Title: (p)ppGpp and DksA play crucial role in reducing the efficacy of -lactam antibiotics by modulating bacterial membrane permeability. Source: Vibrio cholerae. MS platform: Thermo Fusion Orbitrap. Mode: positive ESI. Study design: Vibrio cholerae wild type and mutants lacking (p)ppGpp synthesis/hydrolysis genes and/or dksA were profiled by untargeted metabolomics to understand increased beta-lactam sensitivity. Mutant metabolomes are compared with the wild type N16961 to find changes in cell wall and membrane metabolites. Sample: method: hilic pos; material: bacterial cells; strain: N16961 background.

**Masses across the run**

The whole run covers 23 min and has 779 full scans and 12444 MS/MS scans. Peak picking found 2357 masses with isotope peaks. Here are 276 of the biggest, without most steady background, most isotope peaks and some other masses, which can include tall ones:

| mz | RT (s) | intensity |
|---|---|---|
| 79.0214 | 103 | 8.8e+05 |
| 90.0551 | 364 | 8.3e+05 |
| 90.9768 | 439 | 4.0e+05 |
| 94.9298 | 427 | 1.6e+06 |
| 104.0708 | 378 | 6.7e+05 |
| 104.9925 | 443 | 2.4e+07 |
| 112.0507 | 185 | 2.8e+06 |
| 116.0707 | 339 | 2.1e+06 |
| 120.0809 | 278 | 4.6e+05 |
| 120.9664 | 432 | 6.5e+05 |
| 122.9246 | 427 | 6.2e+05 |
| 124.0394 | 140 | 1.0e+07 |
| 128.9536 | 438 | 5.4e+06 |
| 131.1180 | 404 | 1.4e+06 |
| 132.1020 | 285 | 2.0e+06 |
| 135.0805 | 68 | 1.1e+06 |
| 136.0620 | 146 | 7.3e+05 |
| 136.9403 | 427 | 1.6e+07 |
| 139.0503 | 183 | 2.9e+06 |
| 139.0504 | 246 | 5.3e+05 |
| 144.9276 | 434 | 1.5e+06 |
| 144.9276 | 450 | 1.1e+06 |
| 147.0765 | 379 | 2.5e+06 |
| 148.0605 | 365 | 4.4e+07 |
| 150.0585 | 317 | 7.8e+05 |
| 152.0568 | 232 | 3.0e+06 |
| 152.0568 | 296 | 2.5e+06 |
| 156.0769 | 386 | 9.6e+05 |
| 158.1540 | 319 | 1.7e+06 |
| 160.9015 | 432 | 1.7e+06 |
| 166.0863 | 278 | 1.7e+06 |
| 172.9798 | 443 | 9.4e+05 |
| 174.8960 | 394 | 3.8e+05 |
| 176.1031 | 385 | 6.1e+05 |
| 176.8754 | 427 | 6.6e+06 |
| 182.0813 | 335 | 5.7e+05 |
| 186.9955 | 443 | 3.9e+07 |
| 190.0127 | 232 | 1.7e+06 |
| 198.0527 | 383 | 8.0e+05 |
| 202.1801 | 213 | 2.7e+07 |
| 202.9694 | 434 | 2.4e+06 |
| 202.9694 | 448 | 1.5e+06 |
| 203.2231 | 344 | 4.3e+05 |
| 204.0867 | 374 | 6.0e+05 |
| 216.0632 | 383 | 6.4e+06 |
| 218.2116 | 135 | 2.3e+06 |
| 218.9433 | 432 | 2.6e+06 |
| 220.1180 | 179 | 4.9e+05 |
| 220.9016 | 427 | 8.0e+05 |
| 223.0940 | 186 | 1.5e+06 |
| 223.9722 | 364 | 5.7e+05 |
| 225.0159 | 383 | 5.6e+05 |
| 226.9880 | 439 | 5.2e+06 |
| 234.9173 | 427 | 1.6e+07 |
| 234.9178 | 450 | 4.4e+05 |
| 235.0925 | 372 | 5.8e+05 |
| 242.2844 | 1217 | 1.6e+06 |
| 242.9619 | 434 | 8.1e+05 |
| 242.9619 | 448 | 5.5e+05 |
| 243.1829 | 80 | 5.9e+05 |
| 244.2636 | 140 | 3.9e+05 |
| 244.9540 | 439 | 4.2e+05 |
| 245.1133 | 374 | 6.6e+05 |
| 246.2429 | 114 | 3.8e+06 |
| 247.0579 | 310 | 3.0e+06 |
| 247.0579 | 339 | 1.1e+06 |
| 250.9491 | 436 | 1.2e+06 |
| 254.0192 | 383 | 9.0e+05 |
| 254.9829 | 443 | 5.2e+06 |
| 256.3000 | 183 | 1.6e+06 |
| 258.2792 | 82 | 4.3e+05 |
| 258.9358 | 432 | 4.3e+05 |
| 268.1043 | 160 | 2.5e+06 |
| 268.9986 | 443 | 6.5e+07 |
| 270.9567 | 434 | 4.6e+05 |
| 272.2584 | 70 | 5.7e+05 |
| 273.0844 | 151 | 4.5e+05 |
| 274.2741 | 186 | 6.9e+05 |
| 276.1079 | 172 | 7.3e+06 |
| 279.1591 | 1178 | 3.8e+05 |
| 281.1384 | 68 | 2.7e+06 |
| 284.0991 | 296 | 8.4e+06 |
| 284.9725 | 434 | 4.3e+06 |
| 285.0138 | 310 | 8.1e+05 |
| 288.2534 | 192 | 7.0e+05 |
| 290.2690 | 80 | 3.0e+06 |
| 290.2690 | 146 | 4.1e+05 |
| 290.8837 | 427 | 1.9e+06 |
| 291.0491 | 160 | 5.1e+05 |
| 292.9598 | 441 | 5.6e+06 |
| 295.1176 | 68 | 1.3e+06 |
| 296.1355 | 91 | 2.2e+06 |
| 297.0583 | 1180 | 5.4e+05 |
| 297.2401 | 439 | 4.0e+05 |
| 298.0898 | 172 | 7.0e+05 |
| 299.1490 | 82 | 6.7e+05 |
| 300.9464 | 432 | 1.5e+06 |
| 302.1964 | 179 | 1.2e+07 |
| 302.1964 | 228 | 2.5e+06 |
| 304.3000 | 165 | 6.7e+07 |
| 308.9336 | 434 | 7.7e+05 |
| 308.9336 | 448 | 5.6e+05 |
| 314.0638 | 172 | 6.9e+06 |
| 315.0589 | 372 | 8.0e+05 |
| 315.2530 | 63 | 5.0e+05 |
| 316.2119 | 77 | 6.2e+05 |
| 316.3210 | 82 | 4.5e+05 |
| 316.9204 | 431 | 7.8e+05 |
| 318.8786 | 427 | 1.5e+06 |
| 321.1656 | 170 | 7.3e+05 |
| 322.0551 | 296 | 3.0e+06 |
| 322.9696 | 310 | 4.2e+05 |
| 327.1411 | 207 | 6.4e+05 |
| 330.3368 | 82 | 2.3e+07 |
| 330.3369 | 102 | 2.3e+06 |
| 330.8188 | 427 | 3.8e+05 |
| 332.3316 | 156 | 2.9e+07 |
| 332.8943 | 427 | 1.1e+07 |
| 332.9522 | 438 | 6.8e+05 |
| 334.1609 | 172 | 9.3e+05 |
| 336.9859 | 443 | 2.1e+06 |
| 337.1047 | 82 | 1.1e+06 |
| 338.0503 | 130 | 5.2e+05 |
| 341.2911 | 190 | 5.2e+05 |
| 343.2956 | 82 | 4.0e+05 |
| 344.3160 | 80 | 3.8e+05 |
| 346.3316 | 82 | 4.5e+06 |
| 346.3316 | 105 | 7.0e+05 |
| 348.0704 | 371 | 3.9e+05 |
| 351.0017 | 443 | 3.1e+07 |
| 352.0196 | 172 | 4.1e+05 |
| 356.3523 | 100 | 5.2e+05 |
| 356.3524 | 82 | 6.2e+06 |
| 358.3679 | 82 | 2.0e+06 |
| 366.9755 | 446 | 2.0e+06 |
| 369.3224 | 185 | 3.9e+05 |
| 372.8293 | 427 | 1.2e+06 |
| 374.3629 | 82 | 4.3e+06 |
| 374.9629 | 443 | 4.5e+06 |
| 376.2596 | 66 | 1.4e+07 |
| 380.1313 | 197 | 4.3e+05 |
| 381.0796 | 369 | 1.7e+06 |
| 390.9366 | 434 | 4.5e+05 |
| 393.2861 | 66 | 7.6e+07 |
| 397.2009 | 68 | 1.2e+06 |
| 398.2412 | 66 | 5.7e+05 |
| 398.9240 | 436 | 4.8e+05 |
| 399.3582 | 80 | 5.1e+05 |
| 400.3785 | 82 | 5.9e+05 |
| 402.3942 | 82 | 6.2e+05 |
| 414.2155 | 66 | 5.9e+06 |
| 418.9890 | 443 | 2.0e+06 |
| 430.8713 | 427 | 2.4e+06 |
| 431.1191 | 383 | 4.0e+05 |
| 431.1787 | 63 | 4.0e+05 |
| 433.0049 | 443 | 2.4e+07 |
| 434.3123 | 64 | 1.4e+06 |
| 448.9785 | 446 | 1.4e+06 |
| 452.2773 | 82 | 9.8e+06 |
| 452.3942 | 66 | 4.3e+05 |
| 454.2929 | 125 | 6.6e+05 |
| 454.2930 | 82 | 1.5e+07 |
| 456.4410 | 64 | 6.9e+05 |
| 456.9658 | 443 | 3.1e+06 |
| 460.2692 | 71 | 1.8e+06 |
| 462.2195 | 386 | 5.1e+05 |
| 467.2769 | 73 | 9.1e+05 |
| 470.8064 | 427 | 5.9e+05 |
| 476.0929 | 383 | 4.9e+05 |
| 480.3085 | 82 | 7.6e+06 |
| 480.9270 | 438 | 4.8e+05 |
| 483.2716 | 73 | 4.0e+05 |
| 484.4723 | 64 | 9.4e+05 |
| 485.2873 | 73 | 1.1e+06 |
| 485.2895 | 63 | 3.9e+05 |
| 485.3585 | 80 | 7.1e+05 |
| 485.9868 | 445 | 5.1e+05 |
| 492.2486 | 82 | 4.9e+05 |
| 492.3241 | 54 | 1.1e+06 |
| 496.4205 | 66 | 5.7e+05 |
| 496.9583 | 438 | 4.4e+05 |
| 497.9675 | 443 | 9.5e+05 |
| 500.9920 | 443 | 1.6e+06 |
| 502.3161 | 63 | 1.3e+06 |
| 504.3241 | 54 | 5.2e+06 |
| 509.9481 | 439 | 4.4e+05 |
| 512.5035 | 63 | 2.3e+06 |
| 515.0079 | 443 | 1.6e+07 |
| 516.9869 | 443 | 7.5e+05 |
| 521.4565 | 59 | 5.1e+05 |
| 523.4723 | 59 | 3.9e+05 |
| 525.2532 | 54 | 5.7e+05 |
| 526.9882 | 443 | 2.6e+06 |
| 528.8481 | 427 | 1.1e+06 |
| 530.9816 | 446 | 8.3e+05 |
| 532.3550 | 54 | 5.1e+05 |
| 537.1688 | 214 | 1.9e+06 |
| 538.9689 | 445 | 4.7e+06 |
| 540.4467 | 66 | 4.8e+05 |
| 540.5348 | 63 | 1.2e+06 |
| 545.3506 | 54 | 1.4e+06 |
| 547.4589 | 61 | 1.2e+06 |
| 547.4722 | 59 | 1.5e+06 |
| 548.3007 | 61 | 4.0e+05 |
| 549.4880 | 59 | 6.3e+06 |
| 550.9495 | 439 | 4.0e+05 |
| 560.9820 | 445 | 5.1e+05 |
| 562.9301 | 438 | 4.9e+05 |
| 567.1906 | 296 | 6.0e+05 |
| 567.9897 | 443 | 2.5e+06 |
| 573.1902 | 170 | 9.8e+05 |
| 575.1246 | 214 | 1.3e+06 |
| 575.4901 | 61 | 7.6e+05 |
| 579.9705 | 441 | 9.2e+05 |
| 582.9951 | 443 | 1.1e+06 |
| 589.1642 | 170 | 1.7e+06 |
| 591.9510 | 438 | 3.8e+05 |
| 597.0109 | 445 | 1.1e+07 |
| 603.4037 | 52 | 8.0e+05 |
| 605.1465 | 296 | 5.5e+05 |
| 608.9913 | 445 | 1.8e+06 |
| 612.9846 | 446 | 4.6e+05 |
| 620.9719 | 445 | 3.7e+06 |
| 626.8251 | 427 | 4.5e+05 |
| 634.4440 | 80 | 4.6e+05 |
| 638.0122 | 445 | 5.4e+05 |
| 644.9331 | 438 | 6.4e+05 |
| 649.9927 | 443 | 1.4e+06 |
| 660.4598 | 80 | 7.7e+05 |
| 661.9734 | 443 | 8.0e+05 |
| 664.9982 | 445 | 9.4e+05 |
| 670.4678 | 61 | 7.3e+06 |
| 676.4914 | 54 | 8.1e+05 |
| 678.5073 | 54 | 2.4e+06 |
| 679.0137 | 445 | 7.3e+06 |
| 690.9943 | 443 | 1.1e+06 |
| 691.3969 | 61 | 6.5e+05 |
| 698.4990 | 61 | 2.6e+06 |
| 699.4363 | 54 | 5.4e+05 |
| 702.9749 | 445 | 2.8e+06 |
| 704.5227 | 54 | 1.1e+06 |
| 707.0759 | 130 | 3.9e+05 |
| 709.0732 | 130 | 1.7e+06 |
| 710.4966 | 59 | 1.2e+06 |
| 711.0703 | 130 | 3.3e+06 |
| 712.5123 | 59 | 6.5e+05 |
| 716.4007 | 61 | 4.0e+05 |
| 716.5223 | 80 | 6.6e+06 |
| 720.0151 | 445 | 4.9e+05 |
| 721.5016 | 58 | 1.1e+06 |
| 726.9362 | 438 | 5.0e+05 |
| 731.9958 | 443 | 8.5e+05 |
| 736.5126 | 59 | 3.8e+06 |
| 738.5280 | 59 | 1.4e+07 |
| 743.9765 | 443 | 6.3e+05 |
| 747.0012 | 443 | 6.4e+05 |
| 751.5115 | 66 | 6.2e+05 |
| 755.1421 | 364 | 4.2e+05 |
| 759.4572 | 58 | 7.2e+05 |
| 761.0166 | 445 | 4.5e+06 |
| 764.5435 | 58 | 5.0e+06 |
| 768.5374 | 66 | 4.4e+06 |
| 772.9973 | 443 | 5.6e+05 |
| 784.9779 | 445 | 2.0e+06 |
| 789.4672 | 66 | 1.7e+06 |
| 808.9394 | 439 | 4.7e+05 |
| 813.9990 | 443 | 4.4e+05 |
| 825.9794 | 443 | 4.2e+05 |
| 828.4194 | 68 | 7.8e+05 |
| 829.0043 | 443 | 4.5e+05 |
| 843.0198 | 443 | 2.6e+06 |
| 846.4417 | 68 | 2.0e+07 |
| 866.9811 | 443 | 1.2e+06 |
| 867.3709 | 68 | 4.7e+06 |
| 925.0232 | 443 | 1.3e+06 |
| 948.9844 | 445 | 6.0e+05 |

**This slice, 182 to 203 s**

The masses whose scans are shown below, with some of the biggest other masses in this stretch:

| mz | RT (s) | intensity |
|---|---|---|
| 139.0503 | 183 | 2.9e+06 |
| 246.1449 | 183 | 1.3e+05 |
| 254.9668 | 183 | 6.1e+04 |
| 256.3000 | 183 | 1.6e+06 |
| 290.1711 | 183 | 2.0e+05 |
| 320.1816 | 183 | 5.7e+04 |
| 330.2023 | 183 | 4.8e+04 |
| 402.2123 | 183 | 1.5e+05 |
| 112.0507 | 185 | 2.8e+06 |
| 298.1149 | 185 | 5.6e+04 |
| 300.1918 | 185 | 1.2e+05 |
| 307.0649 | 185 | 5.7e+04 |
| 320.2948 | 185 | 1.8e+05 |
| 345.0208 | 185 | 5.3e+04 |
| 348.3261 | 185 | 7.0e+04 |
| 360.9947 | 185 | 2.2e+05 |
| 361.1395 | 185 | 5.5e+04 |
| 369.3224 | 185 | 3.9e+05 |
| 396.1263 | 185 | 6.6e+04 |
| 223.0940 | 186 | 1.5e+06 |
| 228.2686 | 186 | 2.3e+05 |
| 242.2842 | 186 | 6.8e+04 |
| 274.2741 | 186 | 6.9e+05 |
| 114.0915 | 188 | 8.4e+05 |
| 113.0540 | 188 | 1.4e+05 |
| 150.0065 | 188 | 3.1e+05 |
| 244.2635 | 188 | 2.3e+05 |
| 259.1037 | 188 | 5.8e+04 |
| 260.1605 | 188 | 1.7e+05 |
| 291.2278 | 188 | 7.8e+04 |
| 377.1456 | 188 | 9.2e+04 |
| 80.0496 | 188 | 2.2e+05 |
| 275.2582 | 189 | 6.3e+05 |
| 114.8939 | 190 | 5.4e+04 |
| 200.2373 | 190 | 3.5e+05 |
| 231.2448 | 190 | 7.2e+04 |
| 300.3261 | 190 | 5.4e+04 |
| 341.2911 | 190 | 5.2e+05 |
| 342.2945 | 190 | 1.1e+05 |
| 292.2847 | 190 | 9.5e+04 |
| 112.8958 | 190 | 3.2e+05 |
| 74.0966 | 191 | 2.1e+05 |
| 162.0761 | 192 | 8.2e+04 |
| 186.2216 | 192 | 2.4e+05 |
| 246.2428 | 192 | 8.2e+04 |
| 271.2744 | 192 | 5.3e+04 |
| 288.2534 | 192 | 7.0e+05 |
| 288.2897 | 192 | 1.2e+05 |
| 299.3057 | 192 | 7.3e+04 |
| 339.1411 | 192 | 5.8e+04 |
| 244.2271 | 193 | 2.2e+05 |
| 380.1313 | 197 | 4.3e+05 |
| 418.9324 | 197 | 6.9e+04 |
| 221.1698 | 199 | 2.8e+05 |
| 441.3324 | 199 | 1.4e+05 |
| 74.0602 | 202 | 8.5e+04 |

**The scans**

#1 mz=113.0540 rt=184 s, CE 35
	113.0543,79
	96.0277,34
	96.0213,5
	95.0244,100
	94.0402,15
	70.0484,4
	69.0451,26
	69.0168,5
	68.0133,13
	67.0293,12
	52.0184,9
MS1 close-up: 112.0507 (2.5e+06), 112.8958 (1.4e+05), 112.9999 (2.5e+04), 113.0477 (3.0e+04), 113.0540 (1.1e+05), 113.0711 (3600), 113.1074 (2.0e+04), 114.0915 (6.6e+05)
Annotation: [M+H]+ of C4H5N3O, probably Cytosine, N=c1ccnc(O)[nH]1. (p = 0.85) Likely class: Diazines. What was isolated is the M+1 isotope of that ion. The spectrum may be mixed.

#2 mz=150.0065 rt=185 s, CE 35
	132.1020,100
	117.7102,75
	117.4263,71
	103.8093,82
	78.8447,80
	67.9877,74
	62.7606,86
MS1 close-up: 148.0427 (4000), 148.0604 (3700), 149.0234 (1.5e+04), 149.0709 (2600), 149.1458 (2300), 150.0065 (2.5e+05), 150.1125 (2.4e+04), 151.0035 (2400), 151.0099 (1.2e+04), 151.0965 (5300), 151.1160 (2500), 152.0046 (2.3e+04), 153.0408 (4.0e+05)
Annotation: The ion is C4H5KN3O+. Another ion of the same compound would help confirm this. Much of the strong signal is not assigned to this ion.

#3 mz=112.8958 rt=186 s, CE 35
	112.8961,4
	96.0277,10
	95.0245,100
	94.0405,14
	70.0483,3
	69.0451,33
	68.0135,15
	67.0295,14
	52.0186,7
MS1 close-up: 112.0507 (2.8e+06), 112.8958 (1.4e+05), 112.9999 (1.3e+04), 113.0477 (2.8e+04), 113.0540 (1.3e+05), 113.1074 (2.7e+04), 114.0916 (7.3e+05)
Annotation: Unknown. The spectrum may be mixed.

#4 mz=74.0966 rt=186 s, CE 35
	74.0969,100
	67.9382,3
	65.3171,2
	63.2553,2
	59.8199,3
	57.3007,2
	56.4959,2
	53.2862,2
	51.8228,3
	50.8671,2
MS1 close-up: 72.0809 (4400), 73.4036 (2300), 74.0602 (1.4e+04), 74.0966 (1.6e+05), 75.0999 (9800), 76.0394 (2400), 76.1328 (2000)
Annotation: Best ion formula, uncertain: C4H12N+. May be an in-source fragment.

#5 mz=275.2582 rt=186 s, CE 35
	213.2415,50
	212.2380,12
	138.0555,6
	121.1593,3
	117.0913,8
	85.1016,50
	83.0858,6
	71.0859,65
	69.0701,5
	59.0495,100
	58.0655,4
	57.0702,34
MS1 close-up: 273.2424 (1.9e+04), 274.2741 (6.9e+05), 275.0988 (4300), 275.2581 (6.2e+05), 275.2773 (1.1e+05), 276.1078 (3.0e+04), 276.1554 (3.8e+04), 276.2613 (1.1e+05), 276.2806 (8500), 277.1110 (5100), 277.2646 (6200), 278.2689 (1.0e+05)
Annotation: Likely formula C16H34O3 ([M+H]+, ion C16H35O3+). (p = 0.97).
Candidates for C16H34O3 [M+H]+, with the chance of each:
0.11 1-(1-decoxypropan-2-yloxy)propan-2-ol, CCCCCCCCCCOCC(C)OCC(C)O
0.08 CC(C)CCCC(C)CCOCC(C)OCC(C)O (in silico)
0.81 none of these
Peaks:
117.0913 C6H13O2+
85.1016 C6H13+
83.0858 C6H11+
71.0859 C5H11+
69.0701 C5H9+
59.0495 C3H7O+
57.0702 C4H9+

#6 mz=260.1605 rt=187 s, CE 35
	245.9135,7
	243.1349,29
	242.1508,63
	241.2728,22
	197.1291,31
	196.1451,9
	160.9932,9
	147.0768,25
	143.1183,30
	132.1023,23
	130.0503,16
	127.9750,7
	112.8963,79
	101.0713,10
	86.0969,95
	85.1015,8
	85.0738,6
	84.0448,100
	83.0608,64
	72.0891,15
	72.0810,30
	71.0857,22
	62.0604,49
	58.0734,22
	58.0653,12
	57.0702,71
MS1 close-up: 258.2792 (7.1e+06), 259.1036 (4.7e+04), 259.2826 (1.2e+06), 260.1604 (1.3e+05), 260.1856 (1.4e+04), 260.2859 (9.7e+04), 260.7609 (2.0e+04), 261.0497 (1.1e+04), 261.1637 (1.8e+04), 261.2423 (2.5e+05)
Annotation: Likely formula C11H21N3O4 ([M+H]+, ion C11H22N3O4+). (p = 0.92).
Peaks:
243.1349 C11H19N2O4+ (NH3 lost)
242.1508 C11H20N3O3+ (H2O lost)
197.1291 C10H17N2O2+ (CH5NO2 lost)
196.1451 C10H18N3O+ (CH2O2 + H2O lost)
147.0768 C5H11N2O3+
143.1183 C7H15N2O+
132.1023 C6H14NO2+
130.0503 C5H8NO3+
101.0713 C4H9N2O+
86.0969 C5H12N+
85.1015 C6H13+
84.0448 C4H6NO+
83.0608 C4H7N2+
72.0810 C4H10N+
71.0857 C5H11+
62.0604 C2H8NO+
58.0653 C3H8N+
57.0702 C4H9+

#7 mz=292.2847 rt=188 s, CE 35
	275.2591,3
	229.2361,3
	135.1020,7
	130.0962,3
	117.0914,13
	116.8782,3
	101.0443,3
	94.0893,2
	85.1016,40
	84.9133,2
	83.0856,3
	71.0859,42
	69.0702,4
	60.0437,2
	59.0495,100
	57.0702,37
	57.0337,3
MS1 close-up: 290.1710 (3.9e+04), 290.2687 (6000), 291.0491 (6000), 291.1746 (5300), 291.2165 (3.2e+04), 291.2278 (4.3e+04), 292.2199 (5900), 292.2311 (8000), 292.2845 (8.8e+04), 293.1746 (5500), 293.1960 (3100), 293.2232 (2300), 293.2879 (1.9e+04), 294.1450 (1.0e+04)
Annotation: Likely formula C16H34O3 ([M+NH4]+, ion C16H38NO3+). (p = 0.95).
Peaks:
135.1020 C6H15O3+
117.0914 C6H13O2+
85.1016 C6H13+
71.0859 C5H11+
59.0495 C3H7O+
57.0702 C4H9+

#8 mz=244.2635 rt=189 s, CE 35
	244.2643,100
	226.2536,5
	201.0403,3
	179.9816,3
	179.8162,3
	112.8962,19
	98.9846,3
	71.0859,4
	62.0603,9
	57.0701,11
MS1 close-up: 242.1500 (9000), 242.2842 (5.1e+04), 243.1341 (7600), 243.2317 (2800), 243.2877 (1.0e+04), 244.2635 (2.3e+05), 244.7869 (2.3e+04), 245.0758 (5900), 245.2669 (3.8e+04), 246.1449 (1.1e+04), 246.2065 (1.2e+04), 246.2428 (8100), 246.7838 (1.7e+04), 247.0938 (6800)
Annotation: Likely formula C15H33NO ([M+H]+, ion C15H34NO+).

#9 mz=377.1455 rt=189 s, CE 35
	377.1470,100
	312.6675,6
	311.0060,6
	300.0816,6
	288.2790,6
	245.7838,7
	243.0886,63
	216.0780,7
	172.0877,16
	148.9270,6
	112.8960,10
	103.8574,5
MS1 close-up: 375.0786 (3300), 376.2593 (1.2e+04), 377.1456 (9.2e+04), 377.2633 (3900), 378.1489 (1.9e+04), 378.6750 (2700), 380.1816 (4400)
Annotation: Tentatively Riboflavin, Cc1cc2nc3c(=O)[nH]c(=O)nc-3n(CC(O)C(O)C(O)CO)c2cc1C (C17H20N4O6, [M+H]+). (p = 0.57). Likely class: Pteridines and derivatives. This scan alone may not settle the call.
Candidates for C17H20N4O6 [M+H]+, with the chance of each:
0.57 Riboflavin, Cc1cc2nc3c(=O)[nH]c(=O)nc-3n(CC(O)C(O)C(O)CO)c2cc1C
0.14 Cc1ccc2c(nc3c(=O)[nH]c(=O)nc-3n2CC(O)C(O)C(O)CO)c1C
0.03 Cc1cccc2c1nc1c(=O)n(C)c(=O)nc-1n2CC(O)C(O)C(O)CO
0.26 none of these
Peaks:
377.1470 C17H21N4O6+ (precursor)
243.0886 C12H11N4O2+
216.0780 C11H10N3O2+
172.0877 C10H10N3+

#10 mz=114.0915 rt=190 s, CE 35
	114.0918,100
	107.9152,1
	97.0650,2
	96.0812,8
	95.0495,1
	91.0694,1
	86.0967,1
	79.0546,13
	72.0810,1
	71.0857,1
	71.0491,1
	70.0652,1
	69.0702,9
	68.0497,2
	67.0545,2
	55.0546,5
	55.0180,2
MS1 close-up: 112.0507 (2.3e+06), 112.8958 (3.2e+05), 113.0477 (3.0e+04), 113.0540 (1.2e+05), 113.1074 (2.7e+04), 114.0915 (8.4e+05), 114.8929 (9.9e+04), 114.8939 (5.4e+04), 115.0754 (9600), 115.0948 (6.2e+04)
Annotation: The ion is C6H12NO+. (p = 1.00).
Peaks:
114.0918 C6H12NO+ (precursor)
97.0650 C6H9O+ (NH3 lost)
96.0812 C6H10N+ (H2O lost)
86.0967 C5H12N+ (CO lost)
79.0546 C6H7+ (H2O + NH3 lost)
72.0810 C4H10N+ (C2H2O lost)
71.0857 C5H11+ (HNCO lost)
71.0491 C4H7O+ (C2H5N lost)
70.0652 C4H8N+ (C2H4O lost)
69.0702 C5H9+ (CH3NO lost)
68.0497 C4H6N+ (C2H6O lost)
67.0545 C5H7+ (CH5NO lost)
55.0546 C4H7+ (C2H5NO lost)
55.0180 C3H3O+ (C3H9N lost)

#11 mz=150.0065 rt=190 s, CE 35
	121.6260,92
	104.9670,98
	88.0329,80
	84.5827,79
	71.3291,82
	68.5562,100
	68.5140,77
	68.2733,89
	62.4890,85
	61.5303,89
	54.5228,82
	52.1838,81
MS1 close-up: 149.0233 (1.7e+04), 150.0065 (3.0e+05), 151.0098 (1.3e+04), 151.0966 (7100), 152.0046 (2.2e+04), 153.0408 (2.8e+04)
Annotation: The ion is C4H5KN3O+. Another ion of the same compound would help confirm this. Much of the strong signal is not assigned to this ion.

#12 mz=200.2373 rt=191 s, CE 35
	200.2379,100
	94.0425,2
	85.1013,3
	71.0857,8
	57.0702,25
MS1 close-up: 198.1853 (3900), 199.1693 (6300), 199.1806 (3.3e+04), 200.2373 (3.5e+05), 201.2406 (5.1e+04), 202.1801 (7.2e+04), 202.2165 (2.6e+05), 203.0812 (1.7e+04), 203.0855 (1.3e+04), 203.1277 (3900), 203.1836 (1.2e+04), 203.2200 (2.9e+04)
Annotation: The ion is C13H30N+. (p = 1.00).
Peaks:
200.2379 C13H30N+ (precursor)
85.1013 C6H13+
71.0857 C5H11+
57.0702 C4H9+

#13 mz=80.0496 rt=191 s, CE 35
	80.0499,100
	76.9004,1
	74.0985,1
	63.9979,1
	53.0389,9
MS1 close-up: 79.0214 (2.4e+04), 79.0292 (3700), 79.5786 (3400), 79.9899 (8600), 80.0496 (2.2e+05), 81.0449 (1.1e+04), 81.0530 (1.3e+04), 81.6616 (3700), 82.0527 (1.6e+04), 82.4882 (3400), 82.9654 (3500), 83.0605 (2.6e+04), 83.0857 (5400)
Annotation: The ion is C5H6N+. (p = 0.96).
Peaks:
80.0499 C5H6N+ (precursor)
53.0389 C4H5+ (HCN lost)

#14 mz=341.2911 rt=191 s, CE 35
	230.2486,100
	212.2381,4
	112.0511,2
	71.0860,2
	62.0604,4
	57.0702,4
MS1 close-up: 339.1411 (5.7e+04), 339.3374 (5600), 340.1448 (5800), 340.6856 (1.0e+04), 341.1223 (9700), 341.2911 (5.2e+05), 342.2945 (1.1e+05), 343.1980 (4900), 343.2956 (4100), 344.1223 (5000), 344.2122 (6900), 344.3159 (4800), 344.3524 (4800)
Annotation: Formula C18H36N4O2 ([M+H]+), rings plus double bonds: 3. No structure assigned.
Peaks:
230.2486 C14H32NO+
57.0702 C4H9+

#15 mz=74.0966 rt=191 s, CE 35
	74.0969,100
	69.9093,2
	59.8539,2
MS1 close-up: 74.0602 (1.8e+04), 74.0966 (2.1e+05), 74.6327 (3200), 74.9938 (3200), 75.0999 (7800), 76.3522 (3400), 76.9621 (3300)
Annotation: Best ion formula, uncertain: C4H12N+. This scan alone may not settle the call.

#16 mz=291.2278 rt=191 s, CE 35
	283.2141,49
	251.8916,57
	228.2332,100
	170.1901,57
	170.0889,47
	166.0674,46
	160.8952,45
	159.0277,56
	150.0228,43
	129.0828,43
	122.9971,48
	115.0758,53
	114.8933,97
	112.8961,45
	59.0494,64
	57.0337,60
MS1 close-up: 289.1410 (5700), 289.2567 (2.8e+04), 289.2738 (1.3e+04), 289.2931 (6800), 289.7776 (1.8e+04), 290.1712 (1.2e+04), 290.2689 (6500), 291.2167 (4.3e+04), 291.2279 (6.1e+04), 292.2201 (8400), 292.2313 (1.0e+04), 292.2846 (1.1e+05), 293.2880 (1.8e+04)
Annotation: Best ion formula, uncertain: C14H31N2O4+. Another ion of the same compound would help confirm this. Much of the strong signal is not assigned to this ion.

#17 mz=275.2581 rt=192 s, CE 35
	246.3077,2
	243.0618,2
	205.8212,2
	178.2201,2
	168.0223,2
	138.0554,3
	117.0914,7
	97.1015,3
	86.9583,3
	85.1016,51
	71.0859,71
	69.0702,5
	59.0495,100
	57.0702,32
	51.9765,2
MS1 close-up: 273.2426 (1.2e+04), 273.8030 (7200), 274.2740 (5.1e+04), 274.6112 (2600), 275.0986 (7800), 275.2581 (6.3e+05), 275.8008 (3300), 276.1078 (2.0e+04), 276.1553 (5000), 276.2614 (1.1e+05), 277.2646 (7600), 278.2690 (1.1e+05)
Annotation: Likely formula C16H34O3 ([M+H]+, ion C16H35O3+). (p = 0.99).
Candidates for C16H34O3 [M+H]+, with the chance of each:
0.11 1-(1-decoxypropan-2-yloxy)propan-2-ol, CCCCCCCCCCOCC(C)OCC(C)O
0.08 CC(C)CCCC(C)CCOCC(C)OCC(C)O (in silico)
0.81 none of these
Peaks:
117.0914 C6H13O2+
85.1016 C6H13+
71.0859 C5H11+
69.0702 C5H9+
59.0495 C3H7O+
57.0702 C4H9+

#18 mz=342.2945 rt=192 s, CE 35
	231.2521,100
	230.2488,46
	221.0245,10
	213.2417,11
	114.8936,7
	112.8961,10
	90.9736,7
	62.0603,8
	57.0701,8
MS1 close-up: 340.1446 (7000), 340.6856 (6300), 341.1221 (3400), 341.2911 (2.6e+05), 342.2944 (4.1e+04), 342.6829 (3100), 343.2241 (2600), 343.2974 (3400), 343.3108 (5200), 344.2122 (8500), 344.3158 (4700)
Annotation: Not annotated.

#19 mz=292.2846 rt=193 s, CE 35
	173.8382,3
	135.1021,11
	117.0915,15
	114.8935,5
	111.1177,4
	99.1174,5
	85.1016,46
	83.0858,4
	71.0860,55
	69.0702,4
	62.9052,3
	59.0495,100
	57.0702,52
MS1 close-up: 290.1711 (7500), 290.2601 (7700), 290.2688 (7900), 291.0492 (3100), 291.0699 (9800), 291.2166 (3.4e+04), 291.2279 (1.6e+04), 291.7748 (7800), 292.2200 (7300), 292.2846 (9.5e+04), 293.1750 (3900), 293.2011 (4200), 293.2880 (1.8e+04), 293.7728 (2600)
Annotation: Likely formula C16H34O3 ([M+NH4]+, ion C16H38NO3+). (p = 0.95).
Peaks:
135.1021 C6H15O3+
117.0915 C6H13O2+
111.1177 C8H15+
99.1174 C7H15+
85.1016 C6H13+
71.0860 C5H11+
69.0702 C5H9+
59.0495 C3H7O+
57.0702 C4H9+

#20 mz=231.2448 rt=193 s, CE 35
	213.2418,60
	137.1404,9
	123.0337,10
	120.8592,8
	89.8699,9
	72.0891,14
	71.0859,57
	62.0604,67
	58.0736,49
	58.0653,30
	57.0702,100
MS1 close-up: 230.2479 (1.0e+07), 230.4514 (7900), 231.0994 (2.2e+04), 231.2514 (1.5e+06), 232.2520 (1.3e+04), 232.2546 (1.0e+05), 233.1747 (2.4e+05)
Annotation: No confident match or formula. The spectrum may be mixed.

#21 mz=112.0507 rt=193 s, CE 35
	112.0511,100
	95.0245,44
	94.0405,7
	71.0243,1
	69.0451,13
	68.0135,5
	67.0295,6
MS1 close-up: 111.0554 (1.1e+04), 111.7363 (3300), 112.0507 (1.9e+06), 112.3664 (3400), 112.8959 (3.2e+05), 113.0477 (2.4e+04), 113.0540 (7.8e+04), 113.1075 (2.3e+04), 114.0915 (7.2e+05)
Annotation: Comes out with scan 2, and together they fit one molecule, C4H5N3O, as [M+K]+ there and [M+H]+ here. Level 2: Cytosine | C4H5N3O | [M+H]+ | N=c1ccnc(O)[nH]1 Regioisomers cannot be ruled out by MS2. Class: Diazines.
Peaks:
112.0511 C4H6N3O+ (precursor)
95.0245 C4H3N2O+ (NH3 lost)
94.0405 C4H4N3+ (H2O lost)
71.0243 C2H3N2O+ (C2H3N lost)
69.0451 C3H5N2+ (HNCO lost)
68.0135 C3H2NO+ (CH4N2 lost)
67.0295 C3H3N2+ (CH3NO lost)

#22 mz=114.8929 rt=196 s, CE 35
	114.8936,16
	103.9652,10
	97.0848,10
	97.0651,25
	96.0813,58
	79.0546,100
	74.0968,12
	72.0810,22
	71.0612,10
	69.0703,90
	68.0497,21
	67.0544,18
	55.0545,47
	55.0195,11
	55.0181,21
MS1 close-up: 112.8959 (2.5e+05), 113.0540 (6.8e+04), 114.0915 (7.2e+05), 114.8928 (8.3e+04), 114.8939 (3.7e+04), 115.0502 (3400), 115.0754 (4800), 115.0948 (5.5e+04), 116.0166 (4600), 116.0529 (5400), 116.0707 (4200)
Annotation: Unknown. The spectrum may be mixed.

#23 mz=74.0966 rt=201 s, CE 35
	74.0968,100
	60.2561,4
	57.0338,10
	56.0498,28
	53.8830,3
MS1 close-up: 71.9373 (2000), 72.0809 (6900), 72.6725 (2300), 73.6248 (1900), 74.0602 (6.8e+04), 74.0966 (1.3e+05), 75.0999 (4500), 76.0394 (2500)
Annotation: The ion is C4H12N+.

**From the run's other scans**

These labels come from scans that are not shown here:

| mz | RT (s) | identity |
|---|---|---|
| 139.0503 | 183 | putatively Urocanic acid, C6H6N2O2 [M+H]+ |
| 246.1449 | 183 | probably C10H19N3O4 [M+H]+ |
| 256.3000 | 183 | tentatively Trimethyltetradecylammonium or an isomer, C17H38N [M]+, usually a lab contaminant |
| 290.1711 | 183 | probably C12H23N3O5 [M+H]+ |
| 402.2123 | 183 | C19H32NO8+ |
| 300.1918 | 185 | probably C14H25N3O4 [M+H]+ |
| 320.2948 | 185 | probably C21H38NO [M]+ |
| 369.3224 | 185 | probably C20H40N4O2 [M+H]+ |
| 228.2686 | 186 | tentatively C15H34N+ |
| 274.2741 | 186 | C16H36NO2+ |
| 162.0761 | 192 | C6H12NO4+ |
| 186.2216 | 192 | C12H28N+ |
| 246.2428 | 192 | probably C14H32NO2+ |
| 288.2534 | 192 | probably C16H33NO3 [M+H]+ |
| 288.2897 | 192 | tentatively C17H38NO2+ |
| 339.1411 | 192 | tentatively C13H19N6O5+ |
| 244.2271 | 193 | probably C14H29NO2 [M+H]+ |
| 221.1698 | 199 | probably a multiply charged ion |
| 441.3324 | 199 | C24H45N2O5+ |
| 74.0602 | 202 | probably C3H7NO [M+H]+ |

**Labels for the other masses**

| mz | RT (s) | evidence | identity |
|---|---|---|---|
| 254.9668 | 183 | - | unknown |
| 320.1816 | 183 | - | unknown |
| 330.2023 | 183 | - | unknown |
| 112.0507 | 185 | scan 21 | putatively Cytosine, C4H5N3O [M+H]+ |
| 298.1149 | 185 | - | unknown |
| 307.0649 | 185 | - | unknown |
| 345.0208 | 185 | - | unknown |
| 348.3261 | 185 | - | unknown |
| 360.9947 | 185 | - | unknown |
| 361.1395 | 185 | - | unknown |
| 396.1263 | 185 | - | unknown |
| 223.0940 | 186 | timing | probably [2M+H]+ of the molecule that gives 112.0507 (putatively Cytosine) |
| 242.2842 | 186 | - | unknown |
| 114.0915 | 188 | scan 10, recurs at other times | C6H12NO+ (perhaps background, or a peak's tail) |
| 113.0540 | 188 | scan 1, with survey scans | probably an isotope peak of 112.0507 |
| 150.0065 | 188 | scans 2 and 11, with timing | probably [M+K]+ of the molecule that gives 112.0507 (putatively Cytosine) |
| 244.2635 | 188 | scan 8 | probably C15H33NO [M+H]+ |
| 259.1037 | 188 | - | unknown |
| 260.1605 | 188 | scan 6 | probably C11H21N3O4 [M+H]+ |
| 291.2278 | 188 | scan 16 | tentatively C14H31N2O4+ (the spectrum may be mixed) |
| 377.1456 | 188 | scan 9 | tentatively Riboflavin, C17H20N4O6 [M+H]+ |
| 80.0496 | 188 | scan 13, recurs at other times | C5H6N+ (perhaps background, or a peak's tail) |
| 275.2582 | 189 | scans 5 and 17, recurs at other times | probably C16H34O3 [M+H]+ (perhaps background, or a peak's tail) |
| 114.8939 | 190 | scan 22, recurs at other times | unknown (perhaps background, or a peak's tail) |
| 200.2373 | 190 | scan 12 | C13H30N+ |
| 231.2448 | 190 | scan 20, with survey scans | probably an isotope peak of 230.2479 |
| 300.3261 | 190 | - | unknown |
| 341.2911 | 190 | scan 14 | probably C18H36N4O2 [M+H]+ |
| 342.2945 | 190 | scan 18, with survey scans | probably an isotope peak of 341.2911 |
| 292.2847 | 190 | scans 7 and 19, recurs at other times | probably C16H34O3 [M+NH4]+ (perhaps background, or a peak's tail) |
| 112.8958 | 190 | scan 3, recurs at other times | unknown (perhaps background, or a peak's tail) |
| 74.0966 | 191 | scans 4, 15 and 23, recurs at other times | tentatively C4H12N+ (perhaps background, or a peak's tail) |
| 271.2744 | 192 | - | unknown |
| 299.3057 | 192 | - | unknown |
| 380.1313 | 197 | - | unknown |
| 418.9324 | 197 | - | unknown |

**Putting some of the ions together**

- At 185 s, 3 masses probably come from one molecule, putatively Cytosine (C4H5N3O): 112.0507 [M+H]+, 150.0065 [M+K]+ and 223.0940 [2M+H]+.